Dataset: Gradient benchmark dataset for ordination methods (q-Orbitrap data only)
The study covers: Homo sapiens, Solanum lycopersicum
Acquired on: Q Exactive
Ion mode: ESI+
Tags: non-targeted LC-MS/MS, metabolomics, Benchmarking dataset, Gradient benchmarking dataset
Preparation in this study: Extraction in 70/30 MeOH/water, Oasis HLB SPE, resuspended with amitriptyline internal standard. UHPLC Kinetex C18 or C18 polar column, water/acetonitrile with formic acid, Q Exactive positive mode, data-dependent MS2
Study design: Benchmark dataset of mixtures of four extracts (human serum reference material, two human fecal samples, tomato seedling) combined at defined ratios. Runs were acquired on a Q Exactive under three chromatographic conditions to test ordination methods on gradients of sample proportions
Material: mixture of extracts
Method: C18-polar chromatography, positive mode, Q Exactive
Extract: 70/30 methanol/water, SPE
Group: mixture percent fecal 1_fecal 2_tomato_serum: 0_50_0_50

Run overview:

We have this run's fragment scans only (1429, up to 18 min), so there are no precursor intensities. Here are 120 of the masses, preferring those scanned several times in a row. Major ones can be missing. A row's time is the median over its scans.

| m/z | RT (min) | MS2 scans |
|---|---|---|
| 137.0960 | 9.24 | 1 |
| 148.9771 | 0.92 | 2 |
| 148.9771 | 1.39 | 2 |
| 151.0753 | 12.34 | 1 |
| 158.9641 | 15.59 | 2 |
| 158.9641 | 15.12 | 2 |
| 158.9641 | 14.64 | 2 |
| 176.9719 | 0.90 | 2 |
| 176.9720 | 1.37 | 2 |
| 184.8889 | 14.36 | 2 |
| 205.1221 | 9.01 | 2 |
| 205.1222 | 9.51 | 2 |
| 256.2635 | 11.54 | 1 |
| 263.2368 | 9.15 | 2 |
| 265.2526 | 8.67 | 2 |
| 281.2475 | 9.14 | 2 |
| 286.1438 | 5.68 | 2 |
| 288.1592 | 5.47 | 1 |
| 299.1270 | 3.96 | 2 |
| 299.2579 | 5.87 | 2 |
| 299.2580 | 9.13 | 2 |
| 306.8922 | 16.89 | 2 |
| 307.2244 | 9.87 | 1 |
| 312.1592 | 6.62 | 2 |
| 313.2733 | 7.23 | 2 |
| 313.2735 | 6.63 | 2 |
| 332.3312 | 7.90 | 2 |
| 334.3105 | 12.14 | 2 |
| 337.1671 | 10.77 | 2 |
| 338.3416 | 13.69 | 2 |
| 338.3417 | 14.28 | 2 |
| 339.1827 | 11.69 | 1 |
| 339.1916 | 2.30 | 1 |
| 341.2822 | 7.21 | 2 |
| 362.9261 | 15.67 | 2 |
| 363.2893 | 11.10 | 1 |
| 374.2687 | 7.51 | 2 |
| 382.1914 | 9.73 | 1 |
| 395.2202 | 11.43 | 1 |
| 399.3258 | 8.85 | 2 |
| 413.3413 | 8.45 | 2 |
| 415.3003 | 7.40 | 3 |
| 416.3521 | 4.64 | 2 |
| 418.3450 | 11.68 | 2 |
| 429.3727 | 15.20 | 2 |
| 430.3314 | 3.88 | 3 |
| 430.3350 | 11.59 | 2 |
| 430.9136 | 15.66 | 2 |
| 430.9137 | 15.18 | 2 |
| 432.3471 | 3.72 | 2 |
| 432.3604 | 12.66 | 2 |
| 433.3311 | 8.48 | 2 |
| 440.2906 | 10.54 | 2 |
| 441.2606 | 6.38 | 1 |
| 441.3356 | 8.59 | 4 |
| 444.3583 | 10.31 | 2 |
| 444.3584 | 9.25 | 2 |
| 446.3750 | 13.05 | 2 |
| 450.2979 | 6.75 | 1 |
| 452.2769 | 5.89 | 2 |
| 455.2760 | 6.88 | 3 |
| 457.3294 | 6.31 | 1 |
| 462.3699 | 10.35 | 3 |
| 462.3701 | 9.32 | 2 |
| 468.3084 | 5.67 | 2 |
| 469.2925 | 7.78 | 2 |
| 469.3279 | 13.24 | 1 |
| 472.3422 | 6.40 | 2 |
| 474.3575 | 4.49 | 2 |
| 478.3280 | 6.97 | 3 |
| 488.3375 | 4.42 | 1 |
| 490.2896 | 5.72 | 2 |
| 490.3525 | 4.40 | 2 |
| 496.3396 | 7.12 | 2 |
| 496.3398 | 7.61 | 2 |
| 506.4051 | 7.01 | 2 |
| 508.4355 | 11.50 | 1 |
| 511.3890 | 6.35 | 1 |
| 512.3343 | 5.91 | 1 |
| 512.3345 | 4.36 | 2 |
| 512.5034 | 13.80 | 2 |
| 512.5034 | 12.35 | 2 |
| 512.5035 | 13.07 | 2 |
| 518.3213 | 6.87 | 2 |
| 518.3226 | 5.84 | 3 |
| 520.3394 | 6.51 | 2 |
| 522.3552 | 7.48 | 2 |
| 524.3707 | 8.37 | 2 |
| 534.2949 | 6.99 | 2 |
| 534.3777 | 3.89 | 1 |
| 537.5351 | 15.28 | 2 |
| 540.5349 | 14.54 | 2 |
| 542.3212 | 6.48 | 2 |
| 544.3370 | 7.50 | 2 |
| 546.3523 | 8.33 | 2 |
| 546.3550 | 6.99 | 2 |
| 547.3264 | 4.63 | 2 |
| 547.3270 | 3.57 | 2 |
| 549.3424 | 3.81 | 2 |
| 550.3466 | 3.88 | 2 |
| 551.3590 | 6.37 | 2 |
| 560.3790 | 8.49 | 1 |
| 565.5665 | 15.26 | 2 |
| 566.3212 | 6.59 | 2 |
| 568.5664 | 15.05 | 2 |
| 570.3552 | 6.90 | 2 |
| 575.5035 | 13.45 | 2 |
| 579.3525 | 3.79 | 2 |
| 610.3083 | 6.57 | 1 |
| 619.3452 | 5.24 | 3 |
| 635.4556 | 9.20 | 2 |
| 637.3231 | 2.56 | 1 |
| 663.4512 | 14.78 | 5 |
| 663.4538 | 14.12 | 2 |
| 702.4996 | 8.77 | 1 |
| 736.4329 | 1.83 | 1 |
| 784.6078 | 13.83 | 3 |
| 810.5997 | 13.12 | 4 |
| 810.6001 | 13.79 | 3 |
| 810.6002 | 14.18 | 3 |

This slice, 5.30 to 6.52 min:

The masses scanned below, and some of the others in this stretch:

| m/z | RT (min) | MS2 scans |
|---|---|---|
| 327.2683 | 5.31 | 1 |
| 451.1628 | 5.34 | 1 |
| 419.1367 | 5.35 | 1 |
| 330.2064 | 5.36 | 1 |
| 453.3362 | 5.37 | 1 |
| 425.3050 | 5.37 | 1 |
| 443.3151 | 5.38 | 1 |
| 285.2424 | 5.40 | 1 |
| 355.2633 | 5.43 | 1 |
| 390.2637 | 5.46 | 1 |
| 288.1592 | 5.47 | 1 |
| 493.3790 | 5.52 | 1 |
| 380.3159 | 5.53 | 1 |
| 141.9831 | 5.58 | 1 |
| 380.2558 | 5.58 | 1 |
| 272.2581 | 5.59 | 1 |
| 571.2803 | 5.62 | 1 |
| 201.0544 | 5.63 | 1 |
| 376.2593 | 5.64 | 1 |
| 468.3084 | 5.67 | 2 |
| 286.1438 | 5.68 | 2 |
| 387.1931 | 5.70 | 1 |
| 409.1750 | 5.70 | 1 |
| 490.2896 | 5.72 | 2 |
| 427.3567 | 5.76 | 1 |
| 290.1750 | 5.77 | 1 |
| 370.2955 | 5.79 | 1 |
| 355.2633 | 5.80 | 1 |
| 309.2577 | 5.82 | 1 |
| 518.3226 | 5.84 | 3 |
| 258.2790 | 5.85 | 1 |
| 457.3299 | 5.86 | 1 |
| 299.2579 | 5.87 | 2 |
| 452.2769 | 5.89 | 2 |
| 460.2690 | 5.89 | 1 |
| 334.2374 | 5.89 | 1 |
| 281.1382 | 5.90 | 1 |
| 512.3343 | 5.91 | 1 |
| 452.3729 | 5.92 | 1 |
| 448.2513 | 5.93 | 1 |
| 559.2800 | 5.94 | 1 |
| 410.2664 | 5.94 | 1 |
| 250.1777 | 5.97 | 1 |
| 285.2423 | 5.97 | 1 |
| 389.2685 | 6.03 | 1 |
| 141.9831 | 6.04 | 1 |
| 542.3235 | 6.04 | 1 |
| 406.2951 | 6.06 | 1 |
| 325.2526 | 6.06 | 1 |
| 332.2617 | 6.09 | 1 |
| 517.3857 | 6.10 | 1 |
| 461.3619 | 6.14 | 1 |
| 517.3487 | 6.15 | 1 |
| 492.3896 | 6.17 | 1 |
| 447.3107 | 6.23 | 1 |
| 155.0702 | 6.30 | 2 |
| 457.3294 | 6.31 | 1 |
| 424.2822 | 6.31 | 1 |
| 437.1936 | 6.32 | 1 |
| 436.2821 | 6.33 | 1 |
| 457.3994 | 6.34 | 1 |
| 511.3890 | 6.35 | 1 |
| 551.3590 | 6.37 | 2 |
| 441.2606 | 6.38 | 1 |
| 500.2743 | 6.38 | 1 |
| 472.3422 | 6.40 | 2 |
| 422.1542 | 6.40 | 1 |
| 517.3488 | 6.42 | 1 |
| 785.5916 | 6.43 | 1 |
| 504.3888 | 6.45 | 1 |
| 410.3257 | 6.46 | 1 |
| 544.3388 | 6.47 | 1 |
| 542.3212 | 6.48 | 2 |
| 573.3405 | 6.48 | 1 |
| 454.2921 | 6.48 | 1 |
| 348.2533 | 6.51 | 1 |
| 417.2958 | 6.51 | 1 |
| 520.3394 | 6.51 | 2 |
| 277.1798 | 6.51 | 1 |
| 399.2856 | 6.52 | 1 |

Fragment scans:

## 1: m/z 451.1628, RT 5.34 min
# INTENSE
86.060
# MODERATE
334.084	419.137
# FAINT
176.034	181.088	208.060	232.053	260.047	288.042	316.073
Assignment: Ion C22H28ClN2O6+, likely [M+H]+ of C22H27ClN2O6; structure open.
Possible structures for C22H27ClN2O6 [M+H]+ (probability):
- CCOC(=O)C1=C(COCCNC(C)=O)N=C(C)C(C(=O)OC)C1c1ccccc1Cl (in silico) (0.22)
- other (0.78)
Assigned peaks:
- m/z 419.137 C21H24ClN2O5+
- m/z 334.084 C17H17ClNO4+
- m/z 288.042 C15H11ClNO3+
- m/z 260.047 C14H11ClNO2+
- m/z 176.034 C9H6NO3+
- m/z 86.060 C4H8NO+

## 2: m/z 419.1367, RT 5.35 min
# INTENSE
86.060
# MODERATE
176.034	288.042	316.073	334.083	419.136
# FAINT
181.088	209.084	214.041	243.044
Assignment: Ion C21H24ClN2O5+, likely [M+H]+ of C21H23ClN2O5; structure open.
Assigned peaks:
- m/z 419.136 C21H24ClN2O5+ precursor
- m/z 334.083 C17H17ClNO4+
- m/z 316.073 C17H15ClNO3+
- m/z 288.042 C15H11ClNO3+
- m/z 214.041 C13H9ClN+
- m/z 209.084 C11H14ClN2+
- m/z 176.034 C9H6NO3+
- m/z 86.060 C4H8NO+

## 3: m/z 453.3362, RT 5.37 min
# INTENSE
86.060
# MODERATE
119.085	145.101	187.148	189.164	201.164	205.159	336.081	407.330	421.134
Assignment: The ion is C30H45O3+. Some main peaks are unassigned, so the spectrum may be mixed.

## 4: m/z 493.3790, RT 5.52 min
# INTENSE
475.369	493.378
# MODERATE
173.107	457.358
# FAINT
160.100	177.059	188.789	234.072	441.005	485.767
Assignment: Ion C32H49N2O2+, likely [M+H]+ of C32H48N2O2; structure open.
Assigned peaks:
- m/z 493.378 C32H49N2O2+ precursor
- m/z 475.369 C32H47N2O+
- m/z 457.358 C32H45N2+
- m/z 173.107 C11H13N2+
- m/z 160.100 C10H12N2+•

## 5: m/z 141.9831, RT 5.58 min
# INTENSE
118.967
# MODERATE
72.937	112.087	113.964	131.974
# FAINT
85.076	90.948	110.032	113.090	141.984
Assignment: Reads as inorganic or metal-containing ion.

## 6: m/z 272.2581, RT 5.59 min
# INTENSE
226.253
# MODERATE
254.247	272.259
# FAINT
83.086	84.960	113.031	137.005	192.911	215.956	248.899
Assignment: Ion C16H34NO2+, likely [M+H]+ of C16H33NO2; structure open. Class: Carboxylic acids and derivatives.
Possible structures for C16H33NO2 [M+H]+ (probability):
- 2-(hexylamino)decanoic acid, CCCCCCCCC(NCCCCCC)C(=O)O (0.16)
- 2-aminohexadecanoic acid, CCCCCCCCCCCCCCC(N)C(=O)O (0.09)
- other (0.75)
Assigned peaks:
- m/z 272.259 C16H34NO2+ precursor
- m/z 254.247 C16H32NO+
- m/z 226.253 C15H32N+
- m/z 83.086 C6H11+

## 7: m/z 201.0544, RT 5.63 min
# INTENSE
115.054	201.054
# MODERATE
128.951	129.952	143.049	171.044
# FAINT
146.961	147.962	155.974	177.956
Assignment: Likely Piperic Acid, O=C(O)C=CC=Cc1ccc2c(c1)OCO2 or a close isomer (C12H10O4, [M+H-H2O]+).
Possible structures (probability):
- Piperic Acid, O=C(O)C=CC=Cc1ccc2c(c1)OCO2 as [M+H-H2O]+ (0.34)
- 4-(1,3-benzodioxol-5-ylmethylidene)cyclobut-2-en-1-one, O=C1C=CC1=Cc1ccc2c(c1)OCO2 as [M+H]+ (0.04)
- other (0.62)
Assigned peaks:
- m/z 201.054 C12H9O3+ precursor
- m/z 171.044 C11H7O2+
- m/z 143.049 C10H7O+
- m/z 115.054 C9H7+

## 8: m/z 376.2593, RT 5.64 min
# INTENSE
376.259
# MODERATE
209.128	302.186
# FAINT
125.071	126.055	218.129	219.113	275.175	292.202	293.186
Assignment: [M+H]+ of C21H33N3O3; a weak lead is CC(C)(C)C(=O)Nc1cc(NC(=O)C(C)(C)C)cc(NC(=O)C(C)(C)C)c1 or something close to it. Class: Benzene and substituted derivatives.
Possible structures for C21H33N3O3 [M+H]+ (probability):
- CC(C)(C)C(=O)Nc1cc(NC(=O)C(C)(C)C)cc(NC(=O)C(C)(C)C)c1 (0.41)
- other (0.59)
Assigned peaks:
- m/z 376.259 C21H34N3O3+ precursor
- m/z 302.186 C17H24N3O2+
- m/z 293.186 C16H25N2O3+
- m/z 292.202 C16H26N3O2+
- m/z 275.175 C16H23N2O2+
- m/z 219.113 C12H15N2O2+
- m/z 218.129 C12H16N3O+
- m/z 209.128 C11H17N2O2+
- m/z 126.055 C6H8NO2+
- m/z 125.071 C6H9N2O+

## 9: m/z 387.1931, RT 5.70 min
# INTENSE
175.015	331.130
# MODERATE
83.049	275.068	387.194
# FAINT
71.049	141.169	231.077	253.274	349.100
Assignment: Ion formula probably C21H27N2O5+.

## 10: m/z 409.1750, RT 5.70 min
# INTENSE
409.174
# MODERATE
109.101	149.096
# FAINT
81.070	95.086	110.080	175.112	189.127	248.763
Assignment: Ion formula probably C21H26N2NaO5+. This ion alone may not settle the call.
Assigned peaks:
- m/z 409.174 C21H26N2NaO5+ precursor
- m/z 189.127 C13H17O+
- m/z 175.112 C12H15O+
- m/z 149.096 C10H13O+
- m/z 109.101 C8H13+
- m/z 95.086 C7H11+
- m/z 81.070 C6H9+

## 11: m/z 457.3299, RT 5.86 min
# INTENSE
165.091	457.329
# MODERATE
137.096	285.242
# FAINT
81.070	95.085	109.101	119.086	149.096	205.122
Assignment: Ion C29H45O4+, likely [M+H]+ of C29H44O4; structure open. Class: Prenol lipids.
Possible structures for C29H44O4 [M+H]+ (probability):
- CC(=CCCC(C)=CCCC1(C)CCc2c(C)c(O)c(C)c(C)c2O1)CCC=C(CO)CO (0.19)
- CC(=CCCC1(C)CCc2c(C)c(O)c(C)c(C)c2O1)CCC=C(C)CCCC(C)C(=O)O (in silico) (0.07)
- other (0.74)
Assigned peaks:
- m/z 457.329 C29H45O4+ precursor
- m/z 285.242 C17H33O3+
- m/z 205.122 C13H17O2+
- m/z 165.091 C10H13O2+
- m/z 149.096 C10H13O+
- m/z 137.096 C9H13O+
- m/z 119.086 C9H11+
- m/z 109.101 C8H13+
- m/z 95.085 C7H11+
- m/z 81.070 C6H9+

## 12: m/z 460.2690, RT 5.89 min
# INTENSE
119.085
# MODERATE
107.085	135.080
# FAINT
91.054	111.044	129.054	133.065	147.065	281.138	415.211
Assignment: Candidate ion formulas, none certain: C26H38NO6+ 0.89. Assuming C26H38NO6+: assigned ions: 415.211 C24H31O6+, 135.080 C9H11O+, 119.085 C9H11+, 107.085 C8H11+. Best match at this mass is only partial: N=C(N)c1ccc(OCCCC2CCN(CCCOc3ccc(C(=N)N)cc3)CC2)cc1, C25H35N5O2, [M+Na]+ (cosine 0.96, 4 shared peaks).

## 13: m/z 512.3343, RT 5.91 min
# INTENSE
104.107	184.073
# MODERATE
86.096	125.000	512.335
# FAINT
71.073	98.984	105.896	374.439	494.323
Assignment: A weak lead: LPC 16:0;O, C24H50NO8P, [M+H]+.
Assigned peaks:
- m/z 512.335 C24H51NO8P+ precursor
- m/z 494.323 C24H49NO7P+
- m/z 184.073 C5H15NO4P+
- m/z 125.000 C2H6O4P+
- m/z 104.107 C5H14NO+
- m/z 86.096 C5H12N+

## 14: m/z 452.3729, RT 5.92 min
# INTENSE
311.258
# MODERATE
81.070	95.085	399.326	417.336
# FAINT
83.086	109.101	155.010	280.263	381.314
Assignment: Ion C27H50NO4+, likely [M+NH4]+ of C27H46O4; structure open. Class: Steroids and steroid derivatives. This scan alone may not settle the call.
Assigned peaks:
- m/z 417.336 C27H45O3+
- m/z 399.326 C27H43O2+
- m/z 381.314 C27H41O+
- m/z 311.258 C19H35O3+
- m/z 280.263 C18H34NO+
- m/z 109.101 C8H13+
- m/z 95.085 C7H11+
- m/z 83.086 C6H11+
- m/z 81.070 C6H9+

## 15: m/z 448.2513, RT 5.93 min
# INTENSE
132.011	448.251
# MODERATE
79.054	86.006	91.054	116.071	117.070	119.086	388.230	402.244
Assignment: Mass differences fit C2H4O2 to 388.230. Candidate ion formulas, none certain: C25H38NO4S+ 0.82. Top candidate: [M+H]+ of C25H37NO4S. Assuming C25H38NO4S+: peaks explained: 388.230 C23H34NO2S+, 132.011 C4H6NO2S+, 119.086 C9H11+, 117.070 C9H9+, 116.071 C5H10NO2+, 91.054 C7H7+, 86.006 C3H4NS+, 79.054 C6H7+.

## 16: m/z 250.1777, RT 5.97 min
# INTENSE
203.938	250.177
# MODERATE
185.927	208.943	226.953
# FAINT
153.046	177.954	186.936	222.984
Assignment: Reads as inorganic or metal-containing ion.

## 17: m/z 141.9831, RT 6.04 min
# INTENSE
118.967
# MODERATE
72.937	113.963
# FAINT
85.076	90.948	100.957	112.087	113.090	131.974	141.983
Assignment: Reads as inorganic or metal-containing ion.

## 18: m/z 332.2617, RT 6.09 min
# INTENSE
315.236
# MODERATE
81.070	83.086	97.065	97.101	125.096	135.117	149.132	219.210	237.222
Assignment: Ion formula probably C18H38NO2S+.
Assigned peaks:
- m/z 315.236 C18H35O2S+
- m/z 237.222 C16H29O+
- m/z 219.210 C16H27+
- m/z 149.132 C11H17+
- m/z 135.117 C10H15+
- m/z 125.096 C8H13O+
- m/z 97.101 C7H13+
- m/z 97.065 C6H9O+
- m/z 83.086 C6H11+
- m/z 81.070 C6H9+

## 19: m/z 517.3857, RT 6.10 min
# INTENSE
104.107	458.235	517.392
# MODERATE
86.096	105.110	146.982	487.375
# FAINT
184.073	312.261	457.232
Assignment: Mass differences fit CH2O to 487.375. Small ions: 104.107 C5H14NO+, 86.096 C5H12N+.

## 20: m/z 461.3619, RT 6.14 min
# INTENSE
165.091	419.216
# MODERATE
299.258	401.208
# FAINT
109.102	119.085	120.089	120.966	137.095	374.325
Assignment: [M+H]+ of C29H48O4; a weak lead is 13'-carboxy-alpha-tocopherol, Cc1c(C)c2c(c(C)c1O)CCC(C)(CCCC(C)CCCC(C)CCCC(C)C(=O)O)O2 or something close to it.
Assigned peaks:
- m/z 299.258 C18H35O3+
- m/z 165.091 C10H13O2+
- m/z 119.085 C9H11+
- m/z 109.102 C8H13+

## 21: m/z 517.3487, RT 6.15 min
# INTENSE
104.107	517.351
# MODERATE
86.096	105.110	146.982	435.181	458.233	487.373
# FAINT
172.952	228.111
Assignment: Small ions: 104.107 C5H14NO+, 86.096 C5H12N+.

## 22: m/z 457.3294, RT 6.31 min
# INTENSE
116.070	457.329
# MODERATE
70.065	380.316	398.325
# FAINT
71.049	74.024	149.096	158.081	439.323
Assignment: Small ions: 158.081 C7H12NO3+, 149.096 C10H13O+, 116.070 C5H10NO2+, 74.024 C2H4NO2+, 71.049 C4H7O+, 70.065 C4H8N+.

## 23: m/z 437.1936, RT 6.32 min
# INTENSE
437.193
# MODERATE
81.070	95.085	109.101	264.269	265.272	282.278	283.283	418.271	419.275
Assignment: Small ions: 109.101 C8H13+, 95.085 C7H11+, 81.070 C6H9+.

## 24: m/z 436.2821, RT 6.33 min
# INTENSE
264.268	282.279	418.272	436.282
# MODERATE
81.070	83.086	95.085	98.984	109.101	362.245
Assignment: A weak lead: LPE O-16:2, C21H42NO6P, [M+H]+.
Assigned peaks:
- m/z 436.282 C21H43NO6P+ precursor
- m/z 418.272 C21H41NO5P+
- m/z 362.245 C18H37NO4P+
- m/z 282.279 C18H36NO+
- m/z 264.268 C18H34N+
- m/z 109.101 C8H13+
- m/z 98.984 H4O4P+
- m/z 95.085 C7H11+
- m/z 83.086 C6H11+
- m/z 81.070 C6H9+

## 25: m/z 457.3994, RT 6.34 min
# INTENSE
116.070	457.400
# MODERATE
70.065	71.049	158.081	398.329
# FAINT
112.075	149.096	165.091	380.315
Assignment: Small ions: 165.091 C10H13O2+, 158.081 C7H12NO3+, 149.096 C10H13O+, 116.070 C5H10NO2+, 112.075 C6H10NO+, 71.049 C4H7O+, 70.065 C4H8N+.

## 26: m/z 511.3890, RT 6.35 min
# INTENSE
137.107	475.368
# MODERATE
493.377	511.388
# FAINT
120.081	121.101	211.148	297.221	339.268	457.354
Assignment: [M+H]+ of C32H50N2O3; a weak lead is CC(CCC(=O)NCCNc1ccccc1)C1CCC2C3CCC4CC(O)CCC4(C)C3CC(O)C12C or something close to it.
Assigned peaks:
- m/z 511.388 C32H51N2O3+ precursor
- m/z 475.368 C32H47N2O+
- m/z 339.268 C24H35O+
- m/z 297.221 C21H29O+
- m/z 211.148 C16H19+
- m/z 137.107 C8H13N2+
- m/z 121.101 C9H13+
- m/z 120.081 C8H10N+

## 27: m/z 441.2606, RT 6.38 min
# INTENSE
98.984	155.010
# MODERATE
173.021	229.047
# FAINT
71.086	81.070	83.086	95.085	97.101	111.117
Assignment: Probably LPG O-14:1, C20H41O8P, as [M+H]+.
Assigned peaks:
- m/z 229.047 C6H14O7P+
- m/z 173.021 C3H10O6P+
- m/z 155.010 C3H8O5P+
- m/z 98.984 H4O4P+
- m/z 97.101 C7H13+
- m/z 83.086 C6H11+

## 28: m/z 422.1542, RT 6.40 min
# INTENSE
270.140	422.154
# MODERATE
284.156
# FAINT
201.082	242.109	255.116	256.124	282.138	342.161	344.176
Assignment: [M+H]+ of C20H24FN3O4S; a weak lead is CC(C)c1nc(N(C)S(C)(=O)=O)nc(-c2ccc(F)cc2)c1C=CC1OCCO1 or something close to it.
Assigned peaks:
- m/z 422.154 C20H25FN3O4S+ precursor
- m/z 344.176 C19H23FN3O2+
- m/z 342.161 C19H21FN3O2+
- m/z 284.156 C17H19FN3+
- m/z 270.140 C16H17FN3+
- m/z 256.124 C15H15FN3+
- m/z 255.116 C12H19N2O2S+
- m/z 242.109 C14H13FN3+

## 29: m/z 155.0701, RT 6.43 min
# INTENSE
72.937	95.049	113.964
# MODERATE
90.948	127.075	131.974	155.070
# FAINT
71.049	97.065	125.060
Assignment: The ion is C8H11O3+.

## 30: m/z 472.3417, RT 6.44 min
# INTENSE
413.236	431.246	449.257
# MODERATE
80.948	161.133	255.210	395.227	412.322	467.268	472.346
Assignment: Ion formula probably C29H46NO4+. Some main peaks are unassigned, so the spectrum may be mixed.

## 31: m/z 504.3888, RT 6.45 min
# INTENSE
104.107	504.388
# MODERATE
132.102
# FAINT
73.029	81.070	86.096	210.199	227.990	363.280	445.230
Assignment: Small ions: 132.102 C6H14NO2+, 104.107 C5H14NO+, 73.029 C3H5O2+. Candidate ion formulas, none certain: C27H54NO7+ 0.71.

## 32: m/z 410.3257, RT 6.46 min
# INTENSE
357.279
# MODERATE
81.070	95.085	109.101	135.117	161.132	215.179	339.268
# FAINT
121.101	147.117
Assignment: Likely Deoxycholic acid, CC(CCC(=O)O)C1CCC2C3CCC4CC(O)CCC4(C)C3CC(O)C12C or a close isomer (C24H40O4, [M+NH4]+). Class: Steroids and steroid derivatives.
Possible structures for C24H40O4 [M+NH4]+ (probability):
- Deoxycholic acid, CC(CCC(=O)O)C1CCC2C3CCC4CC(O)CCC4(C)C3CC(O)C12C (0.20)
- Hyodeoxycholic acid, CC(CCC(=O)O)C1CCC2C3CC(O)C4CC(O)CCC4(C)C3CCC12C (0.08)
- ChenoDeoxyCholic acid, CC(CCC(=O)O)C1CCC2C3C(O)CC4CC(O)CCC4(C)C3CCC12C (0.08)
- CC(CCC(=O)O)C1CCC2C3CCC4CC(O)CCC4(C)C3C(O)CC12C (0.04)
- 11beta,12beta-Dihydroxy-5beta-cholan-24-oic Acid, CC(CCC(=O)O)C1CCC2C3CCC4CCCCC4(C)C3C(O)C(O)C12C (0.04)
- other (0.56)
Assigned peaks:
- m/z 357.279 C24H37O2+
- m/z 339.268 C24H35O+
- m/z 215.179 C16H23+
- m/z 161.132 C12H17+
- m/z 147.117 C11H15+
- m/z 135.117 C10H15+
- m/z 121.101 C9H13+
- m/z 109.101 C8H13+
- m/z 95.085 C7H11+
- m/z 81.070 C6H9+

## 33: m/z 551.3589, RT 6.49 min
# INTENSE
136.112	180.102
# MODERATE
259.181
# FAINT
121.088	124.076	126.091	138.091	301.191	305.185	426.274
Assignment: Small ions: 136.112 C9H14N+, 124.076 C7H10NO+. Candidate ion formulas, none certain: C32H47N4O4+ 0.36.

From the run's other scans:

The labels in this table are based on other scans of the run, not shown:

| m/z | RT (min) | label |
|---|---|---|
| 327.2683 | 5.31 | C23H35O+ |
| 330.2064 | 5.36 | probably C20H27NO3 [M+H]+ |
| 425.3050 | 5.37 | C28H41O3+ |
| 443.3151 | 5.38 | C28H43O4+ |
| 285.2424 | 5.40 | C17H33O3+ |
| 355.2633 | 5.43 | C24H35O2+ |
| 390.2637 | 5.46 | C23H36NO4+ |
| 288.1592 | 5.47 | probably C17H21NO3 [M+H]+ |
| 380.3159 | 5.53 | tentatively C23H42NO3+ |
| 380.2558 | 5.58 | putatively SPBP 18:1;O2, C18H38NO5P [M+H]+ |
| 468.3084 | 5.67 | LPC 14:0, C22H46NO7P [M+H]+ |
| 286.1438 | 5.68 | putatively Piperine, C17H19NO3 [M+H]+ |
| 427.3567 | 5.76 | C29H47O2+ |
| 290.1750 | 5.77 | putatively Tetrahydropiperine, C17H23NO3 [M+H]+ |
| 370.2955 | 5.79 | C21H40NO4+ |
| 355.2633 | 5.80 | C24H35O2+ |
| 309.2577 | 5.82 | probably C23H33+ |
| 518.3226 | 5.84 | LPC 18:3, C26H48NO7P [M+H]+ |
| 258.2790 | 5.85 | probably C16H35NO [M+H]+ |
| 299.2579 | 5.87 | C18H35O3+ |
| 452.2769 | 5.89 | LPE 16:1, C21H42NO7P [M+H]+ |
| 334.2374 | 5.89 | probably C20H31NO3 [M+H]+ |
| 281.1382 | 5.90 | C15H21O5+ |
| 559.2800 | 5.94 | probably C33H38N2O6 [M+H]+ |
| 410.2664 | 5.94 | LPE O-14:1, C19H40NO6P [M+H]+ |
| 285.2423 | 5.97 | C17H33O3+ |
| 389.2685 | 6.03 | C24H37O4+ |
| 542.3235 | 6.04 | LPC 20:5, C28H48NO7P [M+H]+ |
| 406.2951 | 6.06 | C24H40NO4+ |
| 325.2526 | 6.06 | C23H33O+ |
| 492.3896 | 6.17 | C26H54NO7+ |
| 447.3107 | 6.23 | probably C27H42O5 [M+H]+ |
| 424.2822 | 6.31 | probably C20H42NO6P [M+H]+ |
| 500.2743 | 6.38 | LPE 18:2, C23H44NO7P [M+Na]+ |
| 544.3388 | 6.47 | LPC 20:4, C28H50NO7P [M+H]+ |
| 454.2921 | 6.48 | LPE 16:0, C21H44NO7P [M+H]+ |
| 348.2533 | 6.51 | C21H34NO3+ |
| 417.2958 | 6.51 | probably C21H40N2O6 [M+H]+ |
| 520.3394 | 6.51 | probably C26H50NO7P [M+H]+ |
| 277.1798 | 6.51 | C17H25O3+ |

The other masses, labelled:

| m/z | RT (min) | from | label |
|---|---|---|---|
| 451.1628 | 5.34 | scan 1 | probably C22H27ClN2O6 [M+H]+ |
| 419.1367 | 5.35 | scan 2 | probably C21H23ClN2O5 [M+H]+ |
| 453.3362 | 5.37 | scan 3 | probably C30H45O3+ (the spectrum may be mixed) |
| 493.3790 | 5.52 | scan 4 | probably C32H48N2O2 [M+H]+ |
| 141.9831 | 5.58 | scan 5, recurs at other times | probably an inorganic or metal-containing ion (perhaps background, or a peak's tail) |
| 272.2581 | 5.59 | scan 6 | probably C16H33NO2 [M+H]+ |
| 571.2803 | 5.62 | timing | probably [2M+H]+ of the molecule that gives 286.1438 (putatively Piperine) |
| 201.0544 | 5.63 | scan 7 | likely Piperic Acid or an isomer, C12H10O4 [M+H-H2O]+ |
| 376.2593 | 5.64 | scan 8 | tentatively CC(C)(C)C(=O)Nc1cc(NC(=O)C(C)(C)C)cc(NC(=O)C(C)(C)C)c1 or an isomer, C21H33N3O3 [M+H]+, usually a lab contaminant |
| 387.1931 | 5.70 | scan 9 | tentatively C21H27N2O5+ |
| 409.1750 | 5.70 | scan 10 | tentatively C21H26N2NaO5+ |
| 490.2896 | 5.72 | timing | probably [M+Na]+ of the molecule that gives 468.3084 (LPC 14:0) |
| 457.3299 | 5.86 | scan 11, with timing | probably C29H44O4 [M+H]+, though it may just be [M+Na]+ of the molecule that gives 452.3729 (C27H46O4) |
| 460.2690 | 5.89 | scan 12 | unassigned |
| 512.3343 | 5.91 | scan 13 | tentatively LPC 16:0;O, C24H50NO8P [M+H]+ |
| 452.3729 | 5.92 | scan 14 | probably C27H46O4 [M+NH4]+ |
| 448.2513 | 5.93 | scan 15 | unassigned |
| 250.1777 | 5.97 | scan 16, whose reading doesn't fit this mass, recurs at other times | unassigned (perhaps background, or a peak's tail) |
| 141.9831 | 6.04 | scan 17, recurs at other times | probably an inorganic or metal-containing ion (perhaps background, or a peak's tail) |
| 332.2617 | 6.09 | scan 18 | tentatively C18H38NO2S+ |
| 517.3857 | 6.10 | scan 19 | unassigned |
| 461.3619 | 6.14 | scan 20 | tentatively 13'-carboxy-alpha-tocopherol or an isomer, C29H48O4 [M+H]+ |
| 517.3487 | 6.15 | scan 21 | unassigned |
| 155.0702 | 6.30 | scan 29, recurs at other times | probably C8H11O3+ (perhaps background, or a peak's tail) |
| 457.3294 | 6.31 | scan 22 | unassigned |
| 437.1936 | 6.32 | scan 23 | unassigned |
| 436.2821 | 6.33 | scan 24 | tentatively LPE O-16:2, C21H42NO6P [M+H]+ |
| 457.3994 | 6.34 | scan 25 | unassigned |
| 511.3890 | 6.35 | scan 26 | tentatively CC(CCC(=O)NCCNc1ccccc1)C1CCC2C3CCC4CC(O)CCC4(C)C3CC(O)C12C or an isomer, C32H50N2O3 [M+H]+ |
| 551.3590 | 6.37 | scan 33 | unassigned |
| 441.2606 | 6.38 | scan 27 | likely LPG O-14:1, C20H41O8P [M+H]+ |
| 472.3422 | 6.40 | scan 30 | tentatively C29H46NO4+ (the spectrum may be mixed) |
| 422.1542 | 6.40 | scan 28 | tentatively CC(C)c1nc(N(C)S(C)(=O)=O)nc(-c2ccc(F)cc2)c1C=CC1OCCO1 or an isomer, C20H24FN3O4S [M+H]+ |
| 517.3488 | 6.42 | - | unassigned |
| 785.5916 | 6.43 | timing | probably [2M+H]+ of the molecule that gives 410.3257 (likely Deoxycholic acid or an isomer) |
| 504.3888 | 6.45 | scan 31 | unassigned |
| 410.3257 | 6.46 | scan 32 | likely Deoxycholic acid or an isomer, C24H40O4 [M+NH4]+ |
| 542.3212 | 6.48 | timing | probably [M+Na]+ of the molecule that gives 520.3394 (C26H50NO7P) |
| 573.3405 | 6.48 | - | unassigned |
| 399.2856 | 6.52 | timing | probably [M+H-H2O]+ of the molecule that gives 417.2958 (C21H40N2O6) |

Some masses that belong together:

- At 5.67 min, 2 masses probably come from one molecule, LPC 14:0 (C22H46NO7P): 468.3084 [M+H]+ and 490.2896 [M+Na]+.
- At 5.68 min, 2 masses probably come from one molecule, putatively Piperine (C17H19NO3): 286.1438 [M+H]+ and 571.2803 [2M+H]+.
- At 6.46 min, 2 masses probably come from one molecule, likely Deoxycholic acid or an isomer (C24H40O4): 410.3257 [M+NH4]+ and 785.5916 [2M+H]+.
- At 6.51 min, 2 masses probably come from one molecule, C21H40N2O6: 417.2958 [M+H]+ and 399.2856 [M+H-H2O]+.
- At 6.51 min, 2 masses probably come from one molecule, C26H50NO7P: 520.3394 [M+H]+ and 542.3212 [M+Na]+.